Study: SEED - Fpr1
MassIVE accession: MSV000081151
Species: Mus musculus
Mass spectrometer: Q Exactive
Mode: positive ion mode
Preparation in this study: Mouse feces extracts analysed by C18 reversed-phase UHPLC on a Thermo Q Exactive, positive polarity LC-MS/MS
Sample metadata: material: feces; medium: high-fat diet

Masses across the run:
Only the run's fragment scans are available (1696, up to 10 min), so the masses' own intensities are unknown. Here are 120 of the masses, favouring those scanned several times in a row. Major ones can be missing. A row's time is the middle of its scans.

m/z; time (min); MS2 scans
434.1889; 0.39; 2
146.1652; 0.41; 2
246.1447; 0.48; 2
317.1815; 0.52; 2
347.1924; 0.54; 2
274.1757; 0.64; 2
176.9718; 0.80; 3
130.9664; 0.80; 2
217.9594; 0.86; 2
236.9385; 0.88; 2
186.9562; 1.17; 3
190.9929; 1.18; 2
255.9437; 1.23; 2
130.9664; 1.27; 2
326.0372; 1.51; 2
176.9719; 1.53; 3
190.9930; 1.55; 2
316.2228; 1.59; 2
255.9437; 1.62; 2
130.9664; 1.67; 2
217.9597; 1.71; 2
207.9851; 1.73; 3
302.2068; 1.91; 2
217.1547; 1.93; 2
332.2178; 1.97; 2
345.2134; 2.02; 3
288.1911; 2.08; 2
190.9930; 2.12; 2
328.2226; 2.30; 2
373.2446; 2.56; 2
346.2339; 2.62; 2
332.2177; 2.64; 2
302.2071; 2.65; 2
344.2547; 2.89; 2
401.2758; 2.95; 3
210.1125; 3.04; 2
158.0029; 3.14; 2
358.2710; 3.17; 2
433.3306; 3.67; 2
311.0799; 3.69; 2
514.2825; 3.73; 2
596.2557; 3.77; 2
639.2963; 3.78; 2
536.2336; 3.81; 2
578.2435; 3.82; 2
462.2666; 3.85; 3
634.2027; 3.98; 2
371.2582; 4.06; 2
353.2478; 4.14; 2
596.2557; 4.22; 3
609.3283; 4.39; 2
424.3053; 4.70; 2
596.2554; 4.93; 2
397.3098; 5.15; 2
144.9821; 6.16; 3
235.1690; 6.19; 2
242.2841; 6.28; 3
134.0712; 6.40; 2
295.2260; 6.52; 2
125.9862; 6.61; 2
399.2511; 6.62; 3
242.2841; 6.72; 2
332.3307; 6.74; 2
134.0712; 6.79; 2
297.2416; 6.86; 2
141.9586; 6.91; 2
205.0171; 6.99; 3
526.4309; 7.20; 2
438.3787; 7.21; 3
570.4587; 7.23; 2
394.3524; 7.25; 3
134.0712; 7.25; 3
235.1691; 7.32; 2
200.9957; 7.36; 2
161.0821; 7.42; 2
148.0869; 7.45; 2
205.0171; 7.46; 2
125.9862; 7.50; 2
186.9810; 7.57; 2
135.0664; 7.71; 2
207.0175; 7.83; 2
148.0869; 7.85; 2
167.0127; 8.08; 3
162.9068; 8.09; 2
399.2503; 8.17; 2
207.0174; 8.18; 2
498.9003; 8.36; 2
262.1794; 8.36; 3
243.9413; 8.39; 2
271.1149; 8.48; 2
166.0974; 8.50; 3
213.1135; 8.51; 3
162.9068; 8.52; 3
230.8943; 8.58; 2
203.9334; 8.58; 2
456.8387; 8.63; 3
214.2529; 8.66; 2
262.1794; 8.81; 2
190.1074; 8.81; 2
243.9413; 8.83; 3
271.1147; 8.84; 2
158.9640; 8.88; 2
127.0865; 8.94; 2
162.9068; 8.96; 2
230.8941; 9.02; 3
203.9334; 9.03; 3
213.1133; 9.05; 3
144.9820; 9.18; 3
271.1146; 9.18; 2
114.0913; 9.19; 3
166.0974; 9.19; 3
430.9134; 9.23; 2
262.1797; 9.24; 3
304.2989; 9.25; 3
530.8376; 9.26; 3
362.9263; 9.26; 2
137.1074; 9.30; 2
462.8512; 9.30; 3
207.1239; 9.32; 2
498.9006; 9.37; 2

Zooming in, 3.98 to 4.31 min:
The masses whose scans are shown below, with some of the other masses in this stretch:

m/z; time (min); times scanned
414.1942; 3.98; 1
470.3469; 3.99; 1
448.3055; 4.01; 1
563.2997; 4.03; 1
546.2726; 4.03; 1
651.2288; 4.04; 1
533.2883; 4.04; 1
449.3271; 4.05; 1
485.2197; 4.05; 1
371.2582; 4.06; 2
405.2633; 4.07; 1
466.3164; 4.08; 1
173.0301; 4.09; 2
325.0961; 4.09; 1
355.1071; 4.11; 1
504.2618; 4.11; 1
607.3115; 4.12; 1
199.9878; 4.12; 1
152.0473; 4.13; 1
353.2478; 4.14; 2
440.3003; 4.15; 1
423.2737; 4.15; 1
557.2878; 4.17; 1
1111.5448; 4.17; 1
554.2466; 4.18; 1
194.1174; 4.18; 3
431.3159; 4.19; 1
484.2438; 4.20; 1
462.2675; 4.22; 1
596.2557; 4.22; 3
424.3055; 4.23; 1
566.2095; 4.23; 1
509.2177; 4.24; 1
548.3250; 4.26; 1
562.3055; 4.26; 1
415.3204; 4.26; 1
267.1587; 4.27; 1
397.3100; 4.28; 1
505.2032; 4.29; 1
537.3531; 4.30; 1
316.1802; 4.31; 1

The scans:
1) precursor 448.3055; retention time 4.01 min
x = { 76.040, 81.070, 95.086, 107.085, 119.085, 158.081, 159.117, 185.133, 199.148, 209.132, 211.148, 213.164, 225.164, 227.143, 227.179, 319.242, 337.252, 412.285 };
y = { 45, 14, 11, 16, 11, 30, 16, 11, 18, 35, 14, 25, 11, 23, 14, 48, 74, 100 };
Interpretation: Ion formula C26H42NO5+; adduct and structure open. (p = 1.00).
Assigned peaks: 412.285 = C26H38NO3+ (loss of 2 H2O); 337.252 = C24H33O+; 319.242 = C24H31+; 227.179 = C17H23+; 227.143 = C16H19O+; 225.164 = C17H21+; 213.164 = C16H21+; 211.148 = C16H19+; 209.132 = C16H17+; 199.148 = C15H19+; 185.133 = C14H17+; 159.117 = C12H15+; 158.081 = C7H12NO3+; 119.085 = C9H11+; 107.085 = C8H11+; 95.086 = C7H11+; 81.070 = C6H9+; 76.040 = C2H6NO2+

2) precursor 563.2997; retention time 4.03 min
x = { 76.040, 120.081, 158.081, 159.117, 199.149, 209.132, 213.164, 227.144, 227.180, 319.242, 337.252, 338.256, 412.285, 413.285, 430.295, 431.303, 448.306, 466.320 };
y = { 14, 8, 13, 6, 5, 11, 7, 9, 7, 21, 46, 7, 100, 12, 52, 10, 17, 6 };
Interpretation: Ion formula C26H47N2O9S+; adduct and structure open.

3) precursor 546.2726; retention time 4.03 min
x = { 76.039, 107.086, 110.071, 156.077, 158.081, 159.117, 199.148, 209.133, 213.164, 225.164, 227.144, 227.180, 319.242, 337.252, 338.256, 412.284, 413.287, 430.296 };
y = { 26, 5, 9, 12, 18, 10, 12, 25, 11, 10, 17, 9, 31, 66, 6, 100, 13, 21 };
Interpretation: Ion formula C26H44NO9S+; adduct and structure open. (p = 0.99).
Assigned peaks: 337.252 = C24H33O+; 319.242 = C24H31+; 227.180 = C17H23+; 227.144 = C16H19O+; 225.164 = C17H21+; 213.164 = C16H21+; 209.133 = C16H17+; 199.148 = C15H19+; 159.117 = C12H15+; 158.081 = C7H12NO3+; 107.086 = C8H11+; 76.039 = C2H6NO2+

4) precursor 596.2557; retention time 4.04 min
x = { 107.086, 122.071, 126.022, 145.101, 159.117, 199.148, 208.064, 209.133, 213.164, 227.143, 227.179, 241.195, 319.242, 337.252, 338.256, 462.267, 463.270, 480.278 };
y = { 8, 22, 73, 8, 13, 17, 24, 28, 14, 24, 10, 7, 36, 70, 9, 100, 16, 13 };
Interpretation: Ion formula C26H46NO10S2+; adduct and structure open. (p = 0.97).
Assigned peaks: 337.252 = C24H33O+; 319.242 = C24H31+; 241.195 = C18H25+; 227.179 = C17H23+; 227.143 = C16H19O+; 213.164 = C16H21+; 209.133 = C16H17+; 208.064 = C7H14NO4S+; 199.148 = C15H19+; 159.117 = C12H15+; 145.101 = C11H13+; 126.022 = C2H8NO3S+; 107.086 = C8H11+

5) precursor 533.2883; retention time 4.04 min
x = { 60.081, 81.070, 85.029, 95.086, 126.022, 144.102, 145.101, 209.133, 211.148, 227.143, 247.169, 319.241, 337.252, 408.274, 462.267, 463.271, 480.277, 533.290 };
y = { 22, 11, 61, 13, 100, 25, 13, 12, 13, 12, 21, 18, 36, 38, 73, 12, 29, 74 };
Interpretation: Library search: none. Formula: undetermined. Fragments with one fitting formula: 145.101 C11H13+, 144.102 C7H14NO2+, 95.086 C7H11+, 85.029 C4H5O2+, 81.070 C6H9+, 60.081 C3H10N+.

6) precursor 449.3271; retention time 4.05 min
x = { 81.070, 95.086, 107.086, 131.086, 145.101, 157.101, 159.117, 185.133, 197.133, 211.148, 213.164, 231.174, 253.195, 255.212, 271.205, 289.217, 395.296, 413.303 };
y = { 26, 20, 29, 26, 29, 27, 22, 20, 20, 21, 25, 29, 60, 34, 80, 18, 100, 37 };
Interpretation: Ion formula C27H45O5+; adduct and structure open. (p = 1.00).
Assigned peaks: 395.296 = C27H39O2+ (loss of 3 H2O); 289.217 = C19H29O2+ (loss of C8H16O3); 271.205 = C19H27O+ (loss of C8H18O4); 231.174 = C16H23O+; 213.164 = C16H21+; 211.148 = C16H19+; 197.133 = C15H17+; 185.133 = C14H17+; 159.117 = C12H15+; 157.101 = C12H13+; 145.101 = C11H13+; 131.086 = C10H11+; 107.086 = C8H11+; 95.086 = C7H11+; 81.070 = C6H9+
Chance of each structure: 17% CC(CCC(O)C(C)C1C(O)CC2C3C(O)CC4CC(O)CCC4(C)C3CCC21C)C(=O)O as [M+H-H2O]+; 9% CC(CCC(O)C(C)C1CCC2C3C(O)CC4CC(O)CCC4(C)C3CC(O)C12C)C(=O)O as [M+H-H2O]+; 3% CC1CCC(C(C)C2CCC3C4C(O)CC5CC(O)CCC5(C)C4CC(O)C23C)OC1=O as [M+H]+; 3% CC(CCC(O)C(C)C(=O)O)C1C(O)CC2C3C(O)CC4CC(O)CCC4(C)C3CCC21C as [M+H-H2O]+; 68% something else

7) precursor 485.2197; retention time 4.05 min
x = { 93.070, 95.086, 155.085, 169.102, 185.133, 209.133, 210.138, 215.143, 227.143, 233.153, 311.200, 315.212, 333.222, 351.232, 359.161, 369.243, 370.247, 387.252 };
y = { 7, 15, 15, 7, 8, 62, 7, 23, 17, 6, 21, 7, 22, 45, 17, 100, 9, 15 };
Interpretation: C24H37O8S+; most likely C24H36O8S as [M+H]+. No structure assigned.

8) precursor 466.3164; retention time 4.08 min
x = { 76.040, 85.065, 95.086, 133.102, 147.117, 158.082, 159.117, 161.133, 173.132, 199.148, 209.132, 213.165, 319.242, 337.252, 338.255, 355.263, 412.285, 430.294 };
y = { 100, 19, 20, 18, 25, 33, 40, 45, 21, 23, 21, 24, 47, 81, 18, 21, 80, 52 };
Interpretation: Tentatively glycohyocholic acid, CC(CCC(=O)NCC(=O)O)C1CCC2C3C(O)C(O)C4CC(O)CCC4(C)C3CCC12C (C26H43NO6, [M+H]+). (p = 0.68). Class: Steroids and steroid derivatives.
Assigned peaks: 430.294 = C26H40NO4+ (loss of 2 H2O); 412.285 = C26H38NO3+ (loss of 3 H2O); 355.263 = C24H35O2+; 337.252 = C24H33O+; 319.242 = C24H31+; 213.165 = C16H21+; 209.132 = C16H17+; 199.148 = C15H19+; 173.132 = C13H17+; 161.133 = C12H17+; 159.117 = C12H15+; 158.082 = C7H12NO3+; 147.117 = C11H15+; 133.102 = C10H13+; 95.086 = C7H11+; 85.065 = C5H9O+; 76.040 = C2H6NO2+
Chance of each structure for C26H43NO6 [M+H]+: 68% glycohyocholic acid, CC(CCC(=O)NCC(=O)O)C1CCC2C3C(O)C(O)C4CC(O)CCC4(C)C3CCC12C; 32% something else

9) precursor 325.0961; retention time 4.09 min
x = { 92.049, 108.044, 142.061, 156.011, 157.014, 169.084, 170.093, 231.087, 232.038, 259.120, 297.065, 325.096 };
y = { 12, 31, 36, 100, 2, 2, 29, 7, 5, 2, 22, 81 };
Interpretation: Level 3: related to the [M+H]+ ion of sulfacytine, CCn1ccc(NS(=O)(=O)c2ccc(N)cc2)nc1=O, with +CH2O (+30.0106 Da). Formula C13H16N4O4S, [M+H]+. Treat the relationship as a lead only.
Assigned peaks: 325.096 = C13H17N4O4S+ precursor; 170.093 = C7H12N3O2+ (loss of C6H5NO2S); 156.011 = C6H6NO2S+ (loss of C7H11N3O2); 142.061 = C5H8N3O2+ (loss of C8H9NO2S); 108.044 = C6H6NO+; 92.049 = C6H6N+

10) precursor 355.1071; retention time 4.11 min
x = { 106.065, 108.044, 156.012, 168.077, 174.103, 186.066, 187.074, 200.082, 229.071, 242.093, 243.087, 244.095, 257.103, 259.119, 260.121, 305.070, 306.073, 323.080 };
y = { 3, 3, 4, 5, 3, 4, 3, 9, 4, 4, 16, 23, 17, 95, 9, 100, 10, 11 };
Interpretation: C14H19N4O5S+; most likely C14H18N4O5S as [M+H]+. No structure assigned. (p = 0.97).
Assigned peaks: 323.080 = C13H15N4O4S+ (loss of CH4O); 305.070 = C13H13N4O3S+; 259.119 = C13H15N4O2+ (loss of CH4O3S); 257.103 = C13H13N4O2+; 244.095 = C12H12N4O2+•; 243.087 = C12H11N4O2+; 242.093 = C13H12N3O2+; 200.082 = C11H10N3O+ (loss of C3H9NO4S); 186.066 = C10H8N3O+ (loss of C4H11NO4S); 168.077 = C7H10N3O2+ (loss of C7H9NO3S)

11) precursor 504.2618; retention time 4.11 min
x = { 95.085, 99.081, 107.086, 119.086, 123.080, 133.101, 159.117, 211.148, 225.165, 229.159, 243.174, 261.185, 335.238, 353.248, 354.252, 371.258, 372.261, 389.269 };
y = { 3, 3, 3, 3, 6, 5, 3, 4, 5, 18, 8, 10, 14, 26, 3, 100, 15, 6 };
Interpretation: Ion formula C24H42NO8S+; adduct and structure open.

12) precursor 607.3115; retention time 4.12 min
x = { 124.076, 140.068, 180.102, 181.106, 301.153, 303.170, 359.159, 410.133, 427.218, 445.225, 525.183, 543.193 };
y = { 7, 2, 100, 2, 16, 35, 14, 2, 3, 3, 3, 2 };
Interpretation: C33H43N4O7+; most likely C33H42N4O7 as [M+H]+. No structure assigned. (p = 0.71).
Assigned peaks: 359.159 = C19H23N2O5+; 303.170 = C17H23N2O3+; 301.153 = C14H23NO6+•; 180.102 = C10H14NO2+; 124.076 = C7H10NO+

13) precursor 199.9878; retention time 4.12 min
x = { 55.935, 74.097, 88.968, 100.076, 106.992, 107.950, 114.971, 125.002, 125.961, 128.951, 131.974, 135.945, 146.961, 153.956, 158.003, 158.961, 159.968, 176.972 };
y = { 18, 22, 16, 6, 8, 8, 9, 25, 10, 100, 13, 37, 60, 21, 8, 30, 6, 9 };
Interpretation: Reads as inorganic or metal-containing ion. (p = 0.80)

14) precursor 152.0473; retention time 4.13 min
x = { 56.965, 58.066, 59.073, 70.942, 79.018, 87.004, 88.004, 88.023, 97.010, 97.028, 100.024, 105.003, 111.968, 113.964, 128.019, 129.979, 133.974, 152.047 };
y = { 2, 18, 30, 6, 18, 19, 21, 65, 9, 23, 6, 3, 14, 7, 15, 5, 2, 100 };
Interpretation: Ion formula probably C6H11KNO+. Another ion of the same compound would help confirm this.

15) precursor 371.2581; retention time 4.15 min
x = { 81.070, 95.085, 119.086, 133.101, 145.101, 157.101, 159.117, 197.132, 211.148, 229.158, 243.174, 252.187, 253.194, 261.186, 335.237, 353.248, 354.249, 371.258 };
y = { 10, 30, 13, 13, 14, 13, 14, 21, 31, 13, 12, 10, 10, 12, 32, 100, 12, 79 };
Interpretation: Ion formula C24H35O3+; adduct and structure open. (p = 1.00).
Assigned peaks: 371.258 = C24H35O3+ precursor; 353.248 = C24H33O2+ (loss of H2O); 335.237 = C24H31O+ (loss of 2 H2O); 253.194 = C19H25+ (loss of C5H10O3); 252.187 = C19H24+•; 243.174 = C17H23O+ (loss of C7H12O2); 229.158 = C16H21O+ (loss of C8H14O2); 211.148 = C16H19+ (loss of C8H16O3); 197.132 = C15H17+ (loss of C9H18O3); 159.117 = C12H15+; 157.101 = C12H13+; 145.101 = C11H13+; 133.101 = C10H13+; 119.086 = C9H11+; 95.085 = C7H11+; 81.070 = C6H9+

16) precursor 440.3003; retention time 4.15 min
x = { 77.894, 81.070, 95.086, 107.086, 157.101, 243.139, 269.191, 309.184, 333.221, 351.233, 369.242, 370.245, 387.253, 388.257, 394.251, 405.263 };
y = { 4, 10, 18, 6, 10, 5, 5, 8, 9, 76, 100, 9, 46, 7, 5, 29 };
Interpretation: C24H42NO6+; most likely C24H38O6 as [M+NH4]+. No structure assigned. (p = 0.99).
Assigned peaks: 405.263 = C24H37O5+ (loss of H2O + NH3); 387.253 = C24H35O4+ (loss of 2 H2O + NH3); 369.242 = C24H33O3+; 351.233 = C24H31O2+; 309.184 = C21H25O2+; 157.101 = C12H13+; 107.086 = C8H11+; 95.086 = C7H11+; 81.070 = C6H9+
Chance of each structure for C24H38O6 [M+NH4]+: 15% CC(CCC(=O)O)C1CCC2C3C(=O)C(O)C4CC(O)CCC4(C)C3CC(O)C12C; 9% CC(CCC(=O)O)C1CCC2C3C(O)CC4CC(O)CCC4(C)C3C(=O)C(O)C12C; 76% something else

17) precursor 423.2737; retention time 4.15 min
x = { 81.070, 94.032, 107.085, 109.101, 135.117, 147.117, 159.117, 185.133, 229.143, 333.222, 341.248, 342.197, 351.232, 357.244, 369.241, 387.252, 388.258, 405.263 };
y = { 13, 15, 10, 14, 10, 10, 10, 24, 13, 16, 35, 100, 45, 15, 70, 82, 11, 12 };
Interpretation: Comes out with scan 16, and together they fit one molecule, C24H38O6, as [M+NH4]+ there and [M+H]+ here. That would make the ion C24H39O6+.
Assigned peaks: 405.263 = C24H37O5+ (loss of H2O); 387.252 = C24H35O4+ (loss of 2 H2O); 351.232 = C24H31O2+; 341.248 = C23H33O2+; 333.222 = C24H29O+; 229.143 = C12H21O4+ (loss of C12H18O2); 185.133 = C14H17+; 159.117 = C12H15+; 147.117 = C11H15+; 135.117 = C10H15+; 109.101 = C8H13+; 107.085 = C8H11+; 81.070 = C6H9+

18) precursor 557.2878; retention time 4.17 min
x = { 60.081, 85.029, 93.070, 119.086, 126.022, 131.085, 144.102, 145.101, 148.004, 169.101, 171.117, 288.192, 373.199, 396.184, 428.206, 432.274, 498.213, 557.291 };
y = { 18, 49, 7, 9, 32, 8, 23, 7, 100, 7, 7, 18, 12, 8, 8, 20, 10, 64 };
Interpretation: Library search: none. Formula: undetermined. Fragments with one fitting formula: 171.117 C13H15+, 169.101 C13H13+, 145.101 C11H13+, 144.102 C7H14NO2+, 131.085 C10H11+, 119.086 C9H11+, 93.070 C7H9+, 85.029 C4H5O2+, 60.081 C3H10N+.

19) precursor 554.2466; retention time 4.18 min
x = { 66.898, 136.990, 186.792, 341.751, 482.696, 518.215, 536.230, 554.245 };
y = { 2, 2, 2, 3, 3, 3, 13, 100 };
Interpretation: Ion formula probably C27H37N3NaO8+. Another ion of the same compound would help confirm this.

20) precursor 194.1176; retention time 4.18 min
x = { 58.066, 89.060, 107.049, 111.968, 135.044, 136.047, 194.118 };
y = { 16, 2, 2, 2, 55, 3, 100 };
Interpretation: Tentatively (4-carboxyphenyl)methyl-trimethylazanium, C[N+](C)(C)Cc1ccc(C(=O)O)cc1 (C11H16NO2, [M]+). (p = 0.58).
Assigned peaks: 194.118 = C11H16NO2+ precursor; 135.044 = C8H7O2+ (loss of C3H9N); 107.049 = C7H7O+ (loss of C4H9NO); 58.066 = C3H8N+ (loss of C8H8O2)
Chance of each structure for C11H16NO2 [M]+: 58% (4-carboxyphenyl)methyl-trimethylazanium, C[N+](C)(C)Cc1ccc(C(=O)O)cc1; 6% (3-carboxyphenyl)methyl-trimethylazanium, C[N+](C)(C)Cc1cccc(C(=O)O)c1; 36% something else

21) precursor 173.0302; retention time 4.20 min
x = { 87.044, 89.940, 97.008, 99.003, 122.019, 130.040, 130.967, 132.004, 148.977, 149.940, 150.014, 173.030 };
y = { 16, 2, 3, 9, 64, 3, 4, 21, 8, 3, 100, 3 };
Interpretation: Reads as inorganic or metal-containing ion. A better scan would help confirm this. (p = 0.78)

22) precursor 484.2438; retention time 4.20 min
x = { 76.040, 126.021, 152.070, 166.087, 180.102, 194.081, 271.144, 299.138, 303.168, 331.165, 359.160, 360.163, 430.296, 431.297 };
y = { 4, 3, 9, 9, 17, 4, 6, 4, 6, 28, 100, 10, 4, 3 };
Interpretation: C26H34N3O6+; most likely C26H33N3O6 as [M+H]+. No structure assigned. (p = 0.94).
Assigned peaks: 359.160 = C19H23N2O5+ (loss of C7H11NO); 331.165 = C18H23N2O4+ (loss of C8H11NO2); 299.138 = C17H19N2O3+ (loss of C9H15NO3); 271.144 = C16H19N2O2+; 194.081 = C10H12NO3+; 180.102 = C10H14NO2+; 166.087 = C9H12NO2+; 152.070 = C8H10NO2+; 76.040 = C2H6NO2+

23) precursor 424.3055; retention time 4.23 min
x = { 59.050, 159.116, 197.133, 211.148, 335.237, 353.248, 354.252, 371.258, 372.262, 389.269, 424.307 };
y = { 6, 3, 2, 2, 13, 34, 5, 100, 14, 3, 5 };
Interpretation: [M+NH4]+ of C24H38O5; probably 3-Dehydrocholic acid, CC(CCC(=O)O)C1CCC2C3C(O)CC4CC(=O)CCC4(C)C3CC(O)C12C or a near isomer. (p = 0.88).
Assigned peaks: 424.307 = C24H42NO5+ precursor; 371.258 = C24H35O3+ (loss of 2 H2O + NH3); 353.248 = C24H33O2+; 335.237 = C24H31O+; 59.050 = C3H7O+
Chance of each structure for C24H38O5 [M+NH4]+: 39% 3-Dehydrocholic acid, CC(CCC(=O)O)C1CCC2C3C(O)CC4CC(=O)CCC4(C)C3CC(O)C12C; 61% something else

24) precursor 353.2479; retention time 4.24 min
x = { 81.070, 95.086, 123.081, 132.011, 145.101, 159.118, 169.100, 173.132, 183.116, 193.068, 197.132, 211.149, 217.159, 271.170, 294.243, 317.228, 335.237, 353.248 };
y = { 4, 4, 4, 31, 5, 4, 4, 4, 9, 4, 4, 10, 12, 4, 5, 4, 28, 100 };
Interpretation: Ion formula probably C24H33O2+. May be an in-source fragment. (p = 0.54).
Assigned peaks: 353.248 = C24H33O2+ precursor; 335.237 = C24H31O+ (loss of H2O); 317.228 = C24H29+ (loss of 2 H2O); 271.170 = C18H23O2+ (loss of C6H10); 217.159 = C15H21O+ (loss of C9H12O); 211.149 = C16H19+ (loss of C8H14O2); 197.132 = C15H17+ (loss of C9H16O2); 183.116 = C14H15+ (loss of C10H18O2); 173.132 = C13H17+ (loss of C11H16O2); 169.100 = C13H13+ (loss of C11H20O2); 159.118 = C12H15+ (loss of C12H18O2); 145.101 = C11H13+; 123.081 = C8H11O+; 95.086 = C7H11+; 81.070 = C6H9+

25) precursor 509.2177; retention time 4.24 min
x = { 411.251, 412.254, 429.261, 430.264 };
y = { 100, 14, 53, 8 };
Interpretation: C24H38NaO8S+; most likely C24H38O8S as [M+Na]+. No structure assigned. (p = 0.99).
Assigned peaks: 429.261 = C24H38NaO5+ (loss of SO3); 411.251 = C24H36NaO4+ (loss of H2O4S)
Chance of each structure for C24H38O8S [M+Na]+: 13% CC(CCC(=O)O)C1CCC2C3C(O)CC4CC(OS(=O)(=O)O)CCC4(C)C3CC(=O)C12C (in silico); 13% CC(CCC(=O)O)C1CCC2C3C(OS(=O)(=O)O)CC4CC(=O)CCC4(C)C3CC(O)C12C; 3% CC(CCC(=O)O)C1CCC2C3C(=O)CC4CC(O)CCC4(C)C3CC(OS(=O)(=O)O)C12C (in silico); 71% something else

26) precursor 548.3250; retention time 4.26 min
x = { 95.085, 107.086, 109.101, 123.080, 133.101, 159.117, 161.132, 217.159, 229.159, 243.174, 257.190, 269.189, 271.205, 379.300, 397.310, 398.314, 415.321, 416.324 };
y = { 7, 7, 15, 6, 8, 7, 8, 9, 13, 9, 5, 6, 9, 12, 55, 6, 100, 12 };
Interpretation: C27H50NO8S+; most likely C27H46O8S as [M+NH4]+. No structure assigned.

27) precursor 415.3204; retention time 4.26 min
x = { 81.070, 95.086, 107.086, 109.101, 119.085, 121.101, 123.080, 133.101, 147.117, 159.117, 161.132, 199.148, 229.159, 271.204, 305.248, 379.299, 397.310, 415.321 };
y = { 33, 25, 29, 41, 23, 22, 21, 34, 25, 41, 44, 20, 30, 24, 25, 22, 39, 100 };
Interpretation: Ion formula C27H43O3+; adduct and structure open. (p = 1.00).
Assigned peaks: 415.321 = C27H43O3+ precursor; 397.310 = C27H41O2+ (loss of H2O); 379.299 = C27H39O+ (loss of 2 H2O); 305.248 = C20H33O2+ (loss of C7H10O); 229.159 = C16H21O+ (loss of C11H22O2); 199.148 = C15H19+; 161.132 = C12H17+; 159.117 = C12H15+; 147.117 = C11H15+; 133.101 = C10H13+; 123.080 = C8H11O+; 121.101 = C9H13+; 119.085 = C9H11+; 109.101 = C8H13+; 107.086 = C8H11+; 95.086 = C7H11+; 81.070 = C6H9+

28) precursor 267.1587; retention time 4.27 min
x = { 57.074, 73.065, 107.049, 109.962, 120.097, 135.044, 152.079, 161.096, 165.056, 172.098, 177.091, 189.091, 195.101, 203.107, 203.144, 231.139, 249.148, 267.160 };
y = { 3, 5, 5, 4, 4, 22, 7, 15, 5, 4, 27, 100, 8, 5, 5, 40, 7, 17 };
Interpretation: Ion formula C15H23O4+; adduct and structure open. (p = 1.00).
Assigned peaks: 267.160 = C15H23O4+ precursor; 249.148 = C15H21O3+ (loss of H2O); 231.139 = C15H19O2+ (loss of 2 H2O); 203.144 = C14H19O+ (loss of CH2O2 + H2O); 203.107 = C13H15O2+; 195.101 = C11H15O3+ (loss of C4H8O); 189.091 = C12H13O2+; 177.091 = C11H13O2+ (loss of C4H10O2); 161.096 = C11H13O+ (loss of C4H10O3); 135.044 = C8H7O2+ (loss of C7H16O2); 107.049 = C7H7O+ (loss of C8H16O3); 73.065 = C4H9O+ (loss of C11H14O3)

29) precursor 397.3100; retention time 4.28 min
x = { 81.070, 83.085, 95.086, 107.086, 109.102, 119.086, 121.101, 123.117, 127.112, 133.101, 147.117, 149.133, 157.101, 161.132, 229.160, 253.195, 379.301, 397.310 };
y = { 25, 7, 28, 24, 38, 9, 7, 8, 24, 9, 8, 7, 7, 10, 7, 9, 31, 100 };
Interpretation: Ion formula C27H41O2+; adduct and structure open. (p = 1.00).
Assigned peaks: 397.310 = C27H41O2+ precursor; 379.301 = C27H39O+ (loss of H2O); 253.195 = C19H25+ (loss of C8H16O2); 161.132 = C12H17+; 157.101 = C12H13+; 149.133 = C11H17+; 147.117 = C11H15+; 133.101 = C10H13+; 127.112 = C8H15O+; 123.117 = C9H15+; 121.101 = C9H13+; 119.086 = C9H11+; 109.102 = C8H13+; 107.086 = C8H11+; 95.086 = C7H11+; 83.085 = C6H11+; 81.070 = C6H9+

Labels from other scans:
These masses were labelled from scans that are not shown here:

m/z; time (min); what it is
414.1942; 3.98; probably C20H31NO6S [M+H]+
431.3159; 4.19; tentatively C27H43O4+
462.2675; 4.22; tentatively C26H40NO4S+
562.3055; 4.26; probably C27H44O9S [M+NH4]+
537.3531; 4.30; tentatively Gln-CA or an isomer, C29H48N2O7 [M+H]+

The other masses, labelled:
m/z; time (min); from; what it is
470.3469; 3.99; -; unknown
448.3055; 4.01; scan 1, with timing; probably [M+H-H2O]+ of the molecule that gives 466.3164 (tentatively glycohyocholic acid)
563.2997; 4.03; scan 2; probably C26H47N2O9S+
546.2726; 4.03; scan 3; C26H44NO9S+
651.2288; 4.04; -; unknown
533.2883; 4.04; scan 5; unknown
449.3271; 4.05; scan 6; C27H45O5+
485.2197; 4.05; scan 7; probably C24H36O8S [M+H]+
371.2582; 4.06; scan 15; C24H35O3+
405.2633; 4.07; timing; probably [M+H-H2O]+ of the molecule that gives 423.2737 (C24H38O6)
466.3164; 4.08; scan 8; tentatively glycohyocholic acid, C26H43NO6 [M+H]+
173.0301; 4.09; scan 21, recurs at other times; probably an inorganic or metal-containing ion (perhaps background, or a peak's tail)
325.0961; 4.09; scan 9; probably C13H16N4O4S [M+H]+
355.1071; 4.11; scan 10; probably C14H18N4O5S [M+H]+
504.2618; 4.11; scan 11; probably C24H42NO8S+
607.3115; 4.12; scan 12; probably C33H42N4O7 [M+H]+
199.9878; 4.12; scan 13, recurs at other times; probably an inorganic or metal-containing ion (perhaps background, or a peak's tail)
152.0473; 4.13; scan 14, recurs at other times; tentatively C6H11KNO+ (perhaps background, or a peak's tail)
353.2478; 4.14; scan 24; tentatively C24H33O2+
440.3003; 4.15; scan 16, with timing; probably [M+NH4]+ of the molecule that gives 423.2737 (C24H38O6)
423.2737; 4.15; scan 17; probably C24H38O6 [M+H]+
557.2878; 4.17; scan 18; unknown
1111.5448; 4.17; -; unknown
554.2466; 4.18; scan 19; tentatively C27H37N3NaO8+
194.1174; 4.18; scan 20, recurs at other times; tentatively (4-carboxyphenyl)methyl-trimethylazanium, C11H16NO2 [M]+, usually a lab contaminant (perhaps background, or a peak's tail)
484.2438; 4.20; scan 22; probably C26H33N3O6 [M+H]+
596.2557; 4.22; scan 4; C26H46NO10S2+
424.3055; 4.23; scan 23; likely 3-Dehydrocholic acid or an isomer, C24H38O5 [M+NH4]+
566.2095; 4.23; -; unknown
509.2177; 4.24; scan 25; probably C24H38O8S [M+Na]+
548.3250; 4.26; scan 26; probably C27H46O8S [M+NH4]+
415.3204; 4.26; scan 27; C27H43O3+
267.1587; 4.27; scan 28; C15H23O4+
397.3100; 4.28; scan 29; C27H41O2+
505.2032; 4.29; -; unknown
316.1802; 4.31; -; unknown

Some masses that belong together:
- At 4.08 min, 2 masses probably come from one molecule, tentatively glycohyocholic acid (C26H43NO6): 466.3164 [M+H]+ and 448.3055 [M+H-H2O]+.
- At 4.15 min, 3 masses probably come from one molecule, C24H38O6: 423.2737 [M+H]+, 440.3003 [M+NH4]+ and 405.2633 [M+H-H2O]+.